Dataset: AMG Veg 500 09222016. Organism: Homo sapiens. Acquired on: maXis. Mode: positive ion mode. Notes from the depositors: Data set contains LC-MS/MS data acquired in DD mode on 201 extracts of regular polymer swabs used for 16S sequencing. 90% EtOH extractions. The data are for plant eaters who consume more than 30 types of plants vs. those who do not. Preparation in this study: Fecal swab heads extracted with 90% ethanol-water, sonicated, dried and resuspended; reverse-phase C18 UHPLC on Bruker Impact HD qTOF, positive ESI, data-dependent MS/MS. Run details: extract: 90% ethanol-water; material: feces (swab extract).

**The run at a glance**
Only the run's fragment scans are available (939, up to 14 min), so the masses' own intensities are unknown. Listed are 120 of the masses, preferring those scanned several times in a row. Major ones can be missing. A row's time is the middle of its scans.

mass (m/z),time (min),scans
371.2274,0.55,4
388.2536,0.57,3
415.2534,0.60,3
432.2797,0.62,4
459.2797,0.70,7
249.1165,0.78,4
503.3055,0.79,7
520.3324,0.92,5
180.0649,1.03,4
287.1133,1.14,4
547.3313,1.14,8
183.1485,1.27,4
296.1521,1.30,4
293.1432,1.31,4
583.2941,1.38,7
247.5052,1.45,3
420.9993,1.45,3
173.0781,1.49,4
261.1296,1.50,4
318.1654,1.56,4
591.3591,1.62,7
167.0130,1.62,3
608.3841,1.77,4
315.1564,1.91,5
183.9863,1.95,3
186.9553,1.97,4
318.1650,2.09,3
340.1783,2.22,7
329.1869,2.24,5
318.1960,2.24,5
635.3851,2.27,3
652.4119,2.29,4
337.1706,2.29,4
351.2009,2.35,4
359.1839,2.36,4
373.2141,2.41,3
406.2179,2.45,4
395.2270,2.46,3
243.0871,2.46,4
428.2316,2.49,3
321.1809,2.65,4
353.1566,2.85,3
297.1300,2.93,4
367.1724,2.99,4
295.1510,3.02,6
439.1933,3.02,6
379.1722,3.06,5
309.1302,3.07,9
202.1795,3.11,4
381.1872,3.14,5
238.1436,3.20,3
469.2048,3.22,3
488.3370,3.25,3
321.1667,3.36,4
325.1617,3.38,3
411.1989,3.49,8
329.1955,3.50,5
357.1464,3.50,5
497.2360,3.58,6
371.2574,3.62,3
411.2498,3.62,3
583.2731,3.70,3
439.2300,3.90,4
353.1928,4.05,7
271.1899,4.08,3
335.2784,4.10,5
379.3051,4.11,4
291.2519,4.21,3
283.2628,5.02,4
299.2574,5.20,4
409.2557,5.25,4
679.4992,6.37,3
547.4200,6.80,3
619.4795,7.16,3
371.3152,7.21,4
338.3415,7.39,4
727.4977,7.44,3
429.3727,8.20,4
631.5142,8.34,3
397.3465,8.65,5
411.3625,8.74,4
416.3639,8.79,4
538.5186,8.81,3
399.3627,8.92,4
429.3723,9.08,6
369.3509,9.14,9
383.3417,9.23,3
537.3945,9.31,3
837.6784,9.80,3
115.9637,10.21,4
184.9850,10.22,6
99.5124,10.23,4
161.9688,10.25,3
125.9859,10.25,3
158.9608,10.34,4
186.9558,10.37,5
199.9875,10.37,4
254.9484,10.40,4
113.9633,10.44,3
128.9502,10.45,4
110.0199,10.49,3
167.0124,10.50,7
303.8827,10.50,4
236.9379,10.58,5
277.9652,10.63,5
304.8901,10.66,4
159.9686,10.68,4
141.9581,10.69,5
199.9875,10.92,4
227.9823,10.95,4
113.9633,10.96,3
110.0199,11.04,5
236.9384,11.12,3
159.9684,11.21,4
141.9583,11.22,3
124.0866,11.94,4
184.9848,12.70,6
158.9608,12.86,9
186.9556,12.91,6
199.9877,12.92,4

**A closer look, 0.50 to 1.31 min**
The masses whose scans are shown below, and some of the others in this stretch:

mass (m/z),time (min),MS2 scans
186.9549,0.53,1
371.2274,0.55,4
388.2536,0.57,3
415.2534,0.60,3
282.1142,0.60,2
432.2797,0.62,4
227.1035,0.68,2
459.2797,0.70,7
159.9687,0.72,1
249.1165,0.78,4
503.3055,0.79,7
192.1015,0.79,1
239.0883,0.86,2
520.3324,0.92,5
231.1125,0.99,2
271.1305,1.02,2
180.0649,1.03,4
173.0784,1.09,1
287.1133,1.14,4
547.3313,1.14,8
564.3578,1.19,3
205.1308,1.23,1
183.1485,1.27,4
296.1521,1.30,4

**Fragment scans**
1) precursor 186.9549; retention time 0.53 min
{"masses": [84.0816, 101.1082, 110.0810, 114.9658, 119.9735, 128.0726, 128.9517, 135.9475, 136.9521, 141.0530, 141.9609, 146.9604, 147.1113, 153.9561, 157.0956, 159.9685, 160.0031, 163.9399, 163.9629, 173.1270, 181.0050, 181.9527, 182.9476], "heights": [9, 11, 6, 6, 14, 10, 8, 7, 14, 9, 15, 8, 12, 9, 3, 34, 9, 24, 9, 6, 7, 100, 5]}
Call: Likely inorganic or metal-containing ion. (p = 0.65)

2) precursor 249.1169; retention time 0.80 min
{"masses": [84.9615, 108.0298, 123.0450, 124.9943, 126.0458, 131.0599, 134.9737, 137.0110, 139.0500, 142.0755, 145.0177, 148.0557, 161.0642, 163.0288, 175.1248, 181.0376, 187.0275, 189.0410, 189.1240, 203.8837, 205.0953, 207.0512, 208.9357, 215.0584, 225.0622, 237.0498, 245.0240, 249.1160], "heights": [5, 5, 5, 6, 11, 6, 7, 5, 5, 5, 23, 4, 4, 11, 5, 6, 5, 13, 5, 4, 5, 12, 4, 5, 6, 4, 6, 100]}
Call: Fragments with one fitting formula: 131.0599 C8H7N2+. No confident formula. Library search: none.

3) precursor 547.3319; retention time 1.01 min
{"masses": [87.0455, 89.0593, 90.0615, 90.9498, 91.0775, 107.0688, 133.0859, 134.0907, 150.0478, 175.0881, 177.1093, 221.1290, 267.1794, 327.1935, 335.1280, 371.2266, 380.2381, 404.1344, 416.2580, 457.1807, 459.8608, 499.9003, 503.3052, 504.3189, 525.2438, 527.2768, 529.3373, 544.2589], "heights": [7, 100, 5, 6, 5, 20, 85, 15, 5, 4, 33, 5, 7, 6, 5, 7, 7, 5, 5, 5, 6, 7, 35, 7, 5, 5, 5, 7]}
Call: Likely dodecaethylene glycol, OCCOCCOCCOCCOCCOCCOCCOCCOCCOCCOCCOCCO (C24H50O13, [M+H]+). (p = 0.83). Class: Organooxygen compounds.
Ranked candidates for C24H50O13 [M+H]+:
- dodecaethylene glycol, OCCOCCOCCOCCOCCOCCOCCOCCOCCOCCOCCOCCO (0.83)
- OCCOCCOCCOCCOCCOCCCCOCCOCCOCCOCCOCCOO (0.06)
- not listed (0.11)
Fragment ions:
- 89.0593 C4H9O2+
- 133.0859 C6H13O3+
- 267.1794 C12H27O6+
- 371.2266 C16H35O9+
- 503.3052 C22H47O12+ (C2H4O lost)

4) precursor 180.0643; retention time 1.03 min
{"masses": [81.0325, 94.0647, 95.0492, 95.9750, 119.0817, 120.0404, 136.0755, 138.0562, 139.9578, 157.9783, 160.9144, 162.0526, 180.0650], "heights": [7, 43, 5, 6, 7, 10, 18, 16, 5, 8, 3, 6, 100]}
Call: Likely 4-Acetamidobenzoic acid, CC(=O)Nc1ccc(C(=O)O)cc1 (C9H9NO3, [M+H]+). (p = 0.87).
Ranked candidates for C9H9NO3 [M+H]+:
- 4-Acetamidobenzoic acid, CC(=O)Nc1ccc(C(=O)O)cc1 (0.87)
- not listed (0.13)
Fragment ions:
- 81.0325 C5H5O+ (C4H5NO2 lost)
- 94.0647 C6H8N+ (C3H2O3 lost)
- 95.0492 C6H7O+ (C3H3NO2 lost)
- 136.0755 C8H10NO+ (CO2 lost)
- 180.0650 C9H10NO3+ precursor

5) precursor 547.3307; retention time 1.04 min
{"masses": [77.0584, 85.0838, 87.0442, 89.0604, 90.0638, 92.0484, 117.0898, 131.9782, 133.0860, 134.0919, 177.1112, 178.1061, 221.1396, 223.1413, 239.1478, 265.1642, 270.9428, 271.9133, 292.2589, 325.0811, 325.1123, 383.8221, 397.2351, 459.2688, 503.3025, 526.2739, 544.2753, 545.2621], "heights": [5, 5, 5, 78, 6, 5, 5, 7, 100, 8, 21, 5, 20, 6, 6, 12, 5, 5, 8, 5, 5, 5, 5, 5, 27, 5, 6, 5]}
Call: Likely dodecaethylene glycol, OCCOCCOCCOCCOCCOCCOCCOCCOCCOCCOCCOCCO (C24H50O13, [M+H]+). (p = 0.82). Class: Organooxygen compounds.
Ranked candidates for C24H50O13 [M+H]+:
- dodecaethylene glycol, OCCOCCOCCOCCOCCOCCOCCOCCOCCOCCOCCOCCO (0.82)
- OCCOCCOCCOCCOCCOCCCCOCCOCCOCCOCCOCCOO (0.05)
- not listed (0.13)
Fragment ions:
- 87.0442 C4H7O2+
- 89.0604 C4H9O2+
- 117.0898 C6H13O2+
- 133.0860 C6H13O3+
- 177.1112 C8H17O4+
- 239.1478 C10H23O6+
- 265.1642 C12H25O6+

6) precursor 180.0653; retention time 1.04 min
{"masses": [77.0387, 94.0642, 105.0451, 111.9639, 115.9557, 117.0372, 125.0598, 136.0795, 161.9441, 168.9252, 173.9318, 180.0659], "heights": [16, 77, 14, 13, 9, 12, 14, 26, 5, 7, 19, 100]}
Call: [M+H]+ of C9H9NO3; best candidate, uncertain: 4-Acetamidobenzoic acid, CC(=O)Nc1ccc(C(=O)O)cc1. (p = 0.64).
Ranked candidates for C9H9NO3 [M+H]+:
- 4-Acetamidobenzoic acid, CC(=O)Nc1ccc(C(=O)O)cc1 (0.64)
- 5-[(E)-3-oxobut-1-enyl]-1H-pyrrole-2-carboxylic acid, CC(=O)C=Cc1ccc(C(=O)O)[nH]1 (0.04)
- 3-acetamidobenzoic acid, CC(=O)Nc1cccc(C(=O)O)c1 (0.03)
- not listed (0.29)
Fragment ions:
- 77.0387 C6H5+
- 94.0642 C6H8N+ (C3H2O3 lost)
- 125.0598 C7H9O2+ (C2HNO lost)
- 180.0659 C9H10NO3+ precursor

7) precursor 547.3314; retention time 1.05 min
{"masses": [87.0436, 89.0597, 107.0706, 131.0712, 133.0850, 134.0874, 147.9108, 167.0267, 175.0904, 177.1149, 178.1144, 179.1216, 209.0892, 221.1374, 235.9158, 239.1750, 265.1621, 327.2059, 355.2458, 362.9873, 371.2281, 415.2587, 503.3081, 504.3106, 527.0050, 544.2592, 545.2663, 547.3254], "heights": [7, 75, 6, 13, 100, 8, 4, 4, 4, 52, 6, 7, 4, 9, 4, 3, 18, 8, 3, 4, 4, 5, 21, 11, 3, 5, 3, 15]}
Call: Likely dodecaethylene glycol, OCCOCCOCCOCCOCCOCCOCCOCCOCCOCCOCCOCCO (C24H50O13, [M+H]+). This scan alone may not settle the call. (p = 0.77).
Ranked candidates for C24H50O13 [M+H]+:
- dodecaethylene glycol, OCCOCCOCCOCCOCCOCCOCCOCCOCCOCCOCCOCCO (0.77)
- OCCOCCOCCOCCOCCOCCCCOCCOCCOCCOCCOCCOO (0.05)
- not listed (0.18)
Fragment ions:
- 87.0436 C4H7O2+
- 89.0597 C4H9O2+
- 107.0706 C4H11O3+
- 133.0850 C6H13O3+
- 221.1374 C10H21O5+
- 547.3254 C24H51O13+ precursor

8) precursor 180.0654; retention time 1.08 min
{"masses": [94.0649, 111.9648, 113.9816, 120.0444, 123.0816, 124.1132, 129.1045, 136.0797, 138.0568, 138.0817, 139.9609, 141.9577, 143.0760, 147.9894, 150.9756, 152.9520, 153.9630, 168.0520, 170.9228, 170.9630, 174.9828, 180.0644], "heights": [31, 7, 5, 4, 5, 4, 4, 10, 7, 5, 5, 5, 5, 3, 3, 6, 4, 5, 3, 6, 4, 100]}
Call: [M+H]+ of C9H9NO3; best candidate, uncertain: 4-Acetamidobenzoic acid, CC(=O)Nc1ccc(C(=O)O)cc1.

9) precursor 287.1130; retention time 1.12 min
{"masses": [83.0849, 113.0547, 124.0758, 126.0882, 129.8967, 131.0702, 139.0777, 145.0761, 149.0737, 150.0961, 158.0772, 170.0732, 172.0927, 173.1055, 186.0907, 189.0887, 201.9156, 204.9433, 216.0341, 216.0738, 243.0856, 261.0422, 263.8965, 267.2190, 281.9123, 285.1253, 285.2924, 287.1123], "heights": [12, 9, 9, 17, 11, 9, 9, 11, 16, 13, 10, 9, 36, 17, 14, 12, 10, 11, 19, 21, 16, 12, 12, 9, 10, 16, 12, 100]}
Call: Fragments with one fitting formula: 145.0761 C9H9N2+, 131.0702 C6H11O3+, 124.0758 C7H10NO+, 83.0849 C6H11+. No confident formula. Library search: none.

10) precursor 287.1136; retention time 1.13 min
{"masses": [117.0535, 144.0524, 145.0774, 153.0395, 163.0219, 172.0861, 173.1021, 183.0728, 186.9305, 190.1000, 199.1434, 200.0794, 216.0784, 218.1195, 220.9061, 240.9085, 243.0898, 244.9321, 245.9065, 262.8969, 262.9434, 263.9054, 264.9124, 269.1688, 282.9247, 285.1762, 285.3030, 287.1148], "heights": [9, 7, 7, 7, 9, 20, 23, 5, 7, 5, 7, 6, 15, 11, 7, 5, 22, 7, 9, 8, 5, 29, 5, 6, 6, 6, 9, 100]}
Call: Best ion formula, uncertain: C14H15N4O3+.

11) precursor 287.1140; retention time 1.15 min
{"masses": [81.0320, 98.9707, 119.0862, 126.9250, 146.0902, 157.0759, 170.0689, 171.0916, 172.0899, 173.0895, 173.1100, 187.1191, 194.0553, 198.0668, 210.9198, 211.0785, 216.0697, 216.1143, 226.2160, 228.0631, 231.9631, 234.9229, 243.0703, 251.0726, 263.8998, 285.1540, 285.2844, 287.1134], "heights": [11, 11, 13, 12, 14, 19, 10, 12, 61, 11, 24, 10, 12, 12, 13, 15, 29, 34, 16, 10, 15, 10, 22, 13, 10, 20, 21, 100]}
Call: Best ion formula, uncertain: C14H15N4O3+.

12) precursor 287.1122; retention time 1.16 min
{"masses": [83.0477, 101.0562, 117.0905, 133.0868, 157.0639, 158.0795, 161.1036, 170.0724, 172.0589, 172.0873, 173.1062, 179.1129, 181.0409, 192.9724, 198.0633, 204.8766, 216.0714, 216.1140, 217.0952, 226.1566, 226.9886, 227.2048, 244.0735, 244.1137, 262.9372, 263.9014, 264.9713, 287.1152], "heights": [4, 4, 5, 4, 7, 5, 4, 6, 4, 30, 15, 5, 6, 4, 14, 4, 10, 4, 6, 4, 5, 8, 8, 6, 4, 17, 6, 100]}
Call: Fragments with one fitting formula: 173.1062 C11H13N2+, 117.0905 C6H13O2+. No confident formula. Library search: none.

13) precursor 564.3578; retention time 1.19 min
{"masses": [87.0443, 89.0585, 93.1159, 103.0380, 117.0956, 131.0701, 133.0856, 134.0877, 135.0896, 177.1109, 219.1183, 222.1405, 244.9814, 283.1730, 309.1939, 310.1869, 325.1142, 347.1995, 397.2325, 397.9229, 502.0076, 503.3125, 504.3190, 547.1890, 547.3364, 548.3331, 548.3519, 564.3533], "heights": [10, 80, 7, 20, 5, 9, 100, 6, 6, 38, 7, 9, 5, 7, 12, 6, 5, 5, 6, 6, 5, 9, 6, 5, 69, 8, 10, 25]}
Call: Appears at about the same time as scan 3, and together they fit one molecule, C24H50O13, as [M+H]+ there and [M+NH4]+ here. Likely dodecaethylene glycol, OCCOCCOCCOCCOCCOCCOCCOCCOCCOCCOCCOCCO (C24H50O13, [M+NH4]+). This scan alone may not settle the call. (p = 0.77).
Ranked candidates for C24H50O13 [M+NH4]+:
- dodecaethylene glycol, OCCOCCOCCOCCOCCOCCOCCOCCOCCOCCOCCOCCO (0.77)
- COC(COCCOCCOCCOCCOCCOCCOCCOCCOCCOCCO)OC (0.04)
- OCCOCCOCCOCCOCCOCCCCOCCOCCOCCOCCOCCOO (0.03)
- not listed (0.16)
Fragment ions:
- 87.0443 C4H7O2+
- 89.0585 C4H9O2+
- 103.0380 C4H7O3+
- 131.0701 C6H11O3+
- 133.0856 C6H13O3+
- 177.1109 C8H17O4+
- 309.1939 C17H27NO4+•
- 564.3533 C24H54NO13+ precursor

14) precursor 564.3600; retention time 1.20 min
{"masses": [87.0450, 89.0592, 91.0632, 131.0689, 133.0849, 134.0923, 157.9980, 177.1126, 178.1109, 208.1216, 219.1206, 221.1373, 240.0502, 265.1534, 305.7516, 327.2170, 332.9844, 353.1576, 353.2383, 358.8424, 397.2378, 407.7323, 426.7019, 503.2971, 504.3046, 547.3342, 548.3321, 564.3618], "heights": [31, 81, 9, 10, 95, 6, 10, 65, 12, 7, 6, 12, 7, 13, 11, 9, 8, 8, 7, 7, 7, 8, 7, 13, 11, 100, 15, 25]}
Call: Appears at about the same time as scan 3, and the two masses fit one molecule, C24H50O13, as [M+H]+ there and [M+NH4]+ here. That would make the ion C24H54NO13+.
Fragment ions:
- 89.0592 C4H9O2+
- 131.0689 C6H11O3+
- 133.0849 C6H13O3+
- 177.1126 C8H17O4+
- 221.1373 C10H21O5+
- 240.0502 C10H10NO6+
- 564.3618 C24H54NO13+ precursor

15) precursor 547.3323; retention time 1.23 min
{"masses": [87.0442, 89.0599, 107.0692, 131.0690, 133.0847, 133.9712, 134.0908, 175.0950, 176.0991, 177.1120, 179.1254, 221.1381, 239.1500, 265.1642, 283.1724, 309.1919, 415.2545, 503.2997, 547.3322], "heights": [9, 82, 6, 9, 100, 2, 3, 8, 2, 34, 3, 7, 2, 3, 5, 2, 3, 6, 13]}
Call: Likely dodecaethylene glycol, OCCOCCOCCOCCOCCOCCOCCOCCOCCOCCOCCOCCO (C24H50O13, [M+H]+). (p = 0.76). Class: Organooxygen compounds. This scan alone may not settle the call.
Ranked candidates for C24H50O13 [M+H]+:
- dodecaethylene glycol, OCCOCCOCCOCCOCCOCCOCCOCCOCCOCCOCCOCCO (0.76)
- OCCOCCOCCOCCOCCOCCCCOCCOCCOCCOCCOCCOO (0.04)
- not listed (0.20)
Fragment ions:
- 87.0442 C4H7O2+
- 89.0599 C4H9O2+
- 107.0692 C4H11O3+
- 131.0690 C6H11O3+
- 133.0847 C6H13O3+
- 177.1120 C8H17O4+
- 221.1381 C10H21O5+
- 547.3322 C24H51O13+ precursor

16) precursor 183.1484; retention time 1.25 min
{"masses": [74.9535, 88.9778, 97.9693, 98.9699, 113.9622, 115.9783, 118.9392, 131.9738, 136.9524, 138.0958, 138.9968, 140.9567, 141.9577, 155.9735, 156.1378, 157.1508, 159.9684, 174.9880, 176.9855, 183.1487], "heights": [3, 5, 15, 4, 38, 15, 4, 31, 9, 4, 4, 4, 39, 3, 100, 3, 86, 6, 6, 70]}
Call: Ion C10H19N2O+, likely [M+H]+ of C10H18N2O; structure open. Much of the strong signal is not assigned to this ion.

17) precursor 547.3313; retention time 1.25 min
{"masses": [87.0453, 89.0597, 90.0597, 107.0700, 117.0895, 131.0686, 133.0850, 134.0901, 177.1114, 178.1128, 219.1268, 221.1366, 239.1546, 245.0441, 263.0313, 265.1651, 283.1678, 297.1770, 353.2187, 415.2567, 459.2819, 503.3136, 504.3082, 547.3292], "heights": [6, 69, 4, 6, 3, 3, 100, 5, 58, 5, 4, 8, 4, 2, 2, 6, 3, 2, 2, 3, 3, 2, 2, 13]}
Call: [M+H]+ of C24H50O13; best candidate, uncertain: dodecaethylene glycol, OCCOCCOCCOCCOCCOCCOCCOCCOCCOCCOCCOCCO. (p = 0.69). Class: Organooxygen compounds.
Ranked candidates for C24H50O13 [M+H]+:
- dodecaethylene glycol, OCCOCCOCCOCCOCCOCCOCCOCCOCCOCCOCCOCCO (0.69)
- not listed (0.31)
Fragment ions:
- 89.0597 C4H9O2+
- 107.0700 C4H11O3+
- 133.0850 C6H13O3+
- 177.1114 C8H17O4+
- 547.3292 C24H51O13+ precursor

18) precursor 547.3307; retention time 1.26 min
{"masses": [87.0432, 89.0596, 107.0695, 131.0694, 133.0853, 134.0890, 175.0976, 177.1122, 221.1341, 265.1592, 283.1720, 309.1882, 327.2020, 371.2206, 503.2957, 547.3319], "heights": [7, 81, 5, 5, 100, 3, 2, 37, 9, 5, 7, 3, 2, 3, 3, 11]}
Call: [M+H]+ of C24H50O13; best candidate, uncertain: dodecaethylene glycol, OCCOCCOCCOCCOCCOCCOCCOCCOCCOCCOCCOCCO. (p = 0.70).
Ranked candidates for C24H50O13 [M+H]+:
- dodecaethylene glycol, OCCOCCOCCOCCOCCOCCOCCOCCOCCOCCOCCOCCO (0.70)
- not listed (0.30)
Fragment ions:
- 87.0432 C4H7O2+
- 89.0596 C4H9O2+
- 107.0695 C4H11O3+
- 131.0694 C6H11O3+
- 133.0853 C6H13O3+
- 177.1122 C8H17O4+
- 547.3319 C24H51O13+ precursor

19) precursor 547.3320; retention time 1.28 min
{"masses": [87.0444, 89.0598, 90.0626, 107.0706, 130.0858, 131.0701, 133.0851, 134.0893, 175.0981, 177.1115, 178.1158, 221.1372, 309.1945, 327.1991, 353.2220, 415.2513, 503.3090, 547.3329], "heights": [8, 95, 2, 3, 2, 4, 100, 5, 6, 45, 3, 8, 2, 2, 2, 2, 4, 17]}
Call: [M+H]+ of C24H50O13; best candidate, uncertain: dodecaethylene glycol, OCCOCCOCCOCCOCCOCCOCCOCCOCCOCCOCCOCCO. (p = 0.70).
Ranked candidates for C24H50O13 [M+H]+:
- dodecaethylene glycol, OCCOCCOCCOCCOCCOCCOCCOCCOCCOCCOCCOCCO (0.70)
- not listed (0.30)
Fragment ions:
- 87.0444 C4H7O2+
- 89.0598 C4H9O2+
- 131.0701 C6H11O3+
- 133.0851 C6H13O3+
- 177.1115 C8H17O4+
- 221.1372 C10H21O5+
- 547.3329 C24H51O13+ precursor

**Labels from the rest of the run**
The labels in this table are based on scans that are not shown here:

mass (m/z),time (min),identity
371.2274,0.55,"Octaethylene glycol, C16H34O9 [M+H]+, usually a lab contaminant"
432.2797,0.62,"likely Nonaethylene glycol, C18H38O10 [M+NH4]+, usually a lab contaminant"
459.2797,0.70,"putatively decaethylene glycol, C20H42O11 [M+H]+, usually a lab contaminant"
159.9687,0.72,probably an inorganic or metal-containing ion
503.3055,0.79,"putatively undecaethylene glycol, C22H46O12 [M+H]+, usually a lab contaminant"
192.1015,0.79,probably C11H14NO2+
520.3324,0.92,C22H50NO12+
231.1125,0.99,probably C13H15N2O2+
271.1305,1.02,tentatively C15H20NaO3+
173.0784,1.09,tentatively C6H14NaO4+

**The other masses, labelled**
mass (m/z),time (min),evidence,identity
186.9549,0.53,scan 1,probably an inorganic or metal-containing ion
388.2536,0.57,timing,"probably [M+NH4]+ of the molecule that gives 371.2274 (Octaethylene glycol), usually a lab contaminant"
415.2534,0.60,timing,"probably [M+H]+ of the molecule that gives 432.2797 (likely Nonaethylene glycol), usually a lab contaminant"
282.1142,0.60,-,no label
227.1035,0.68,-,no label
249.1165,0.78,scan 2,no label
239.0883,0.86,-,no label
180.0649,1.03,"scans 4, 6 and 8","likely 4-Acetamidobenzoic acid, C9H9NO3 [M+H]+"
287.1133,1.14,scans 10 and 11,tentatively C14H15N4O3+
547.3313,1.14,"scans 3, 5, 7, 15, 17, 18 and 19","likely dodecaethylene glycol, C24H50O13 [M+H]+, usually a lab contaminant"
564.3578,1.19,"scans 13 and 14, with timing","probably [M+NH4]+ of the molecule that gives 547.3313 (likely dodecaethylene glycol), usually a lab contaminant"
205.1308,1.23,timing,probably [M+Na]+ of the molecule that gives 183.1485 (C10H18N2O)
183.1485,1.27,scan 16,probably C10H18N2O [M+H]+ (the spectrum may be mixed)
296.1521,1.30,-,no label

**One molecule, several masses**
- At 0.55 min, 2 masses probably come from one molecule, Octaethylene glycol (C16H34O9), usually a lab contaminant: 371.2274 [M+H]+ and 388.2536 [M+NH4]+.
- At 0.62 min, 2 masses probably come from one molecule, likely Nonaethylene glycol (C18H38O10), usually a lab contaminant: 432.2797 [M+NH4]+ and 415.2534 [M+H]+.
- At 1.14 min, 2 masses probably come from one molecule, likely dodecaethylene glycol (C24H50O13), usually a lab contaminant: 547.3313 [M+H]+ and 564.3578 [M+NH4]+.
- At 1.27 min, 2 masses probably come from one molecule, C10H18N2O: 183.1485 [M+H]+ and 205.1308 [M+Na]+.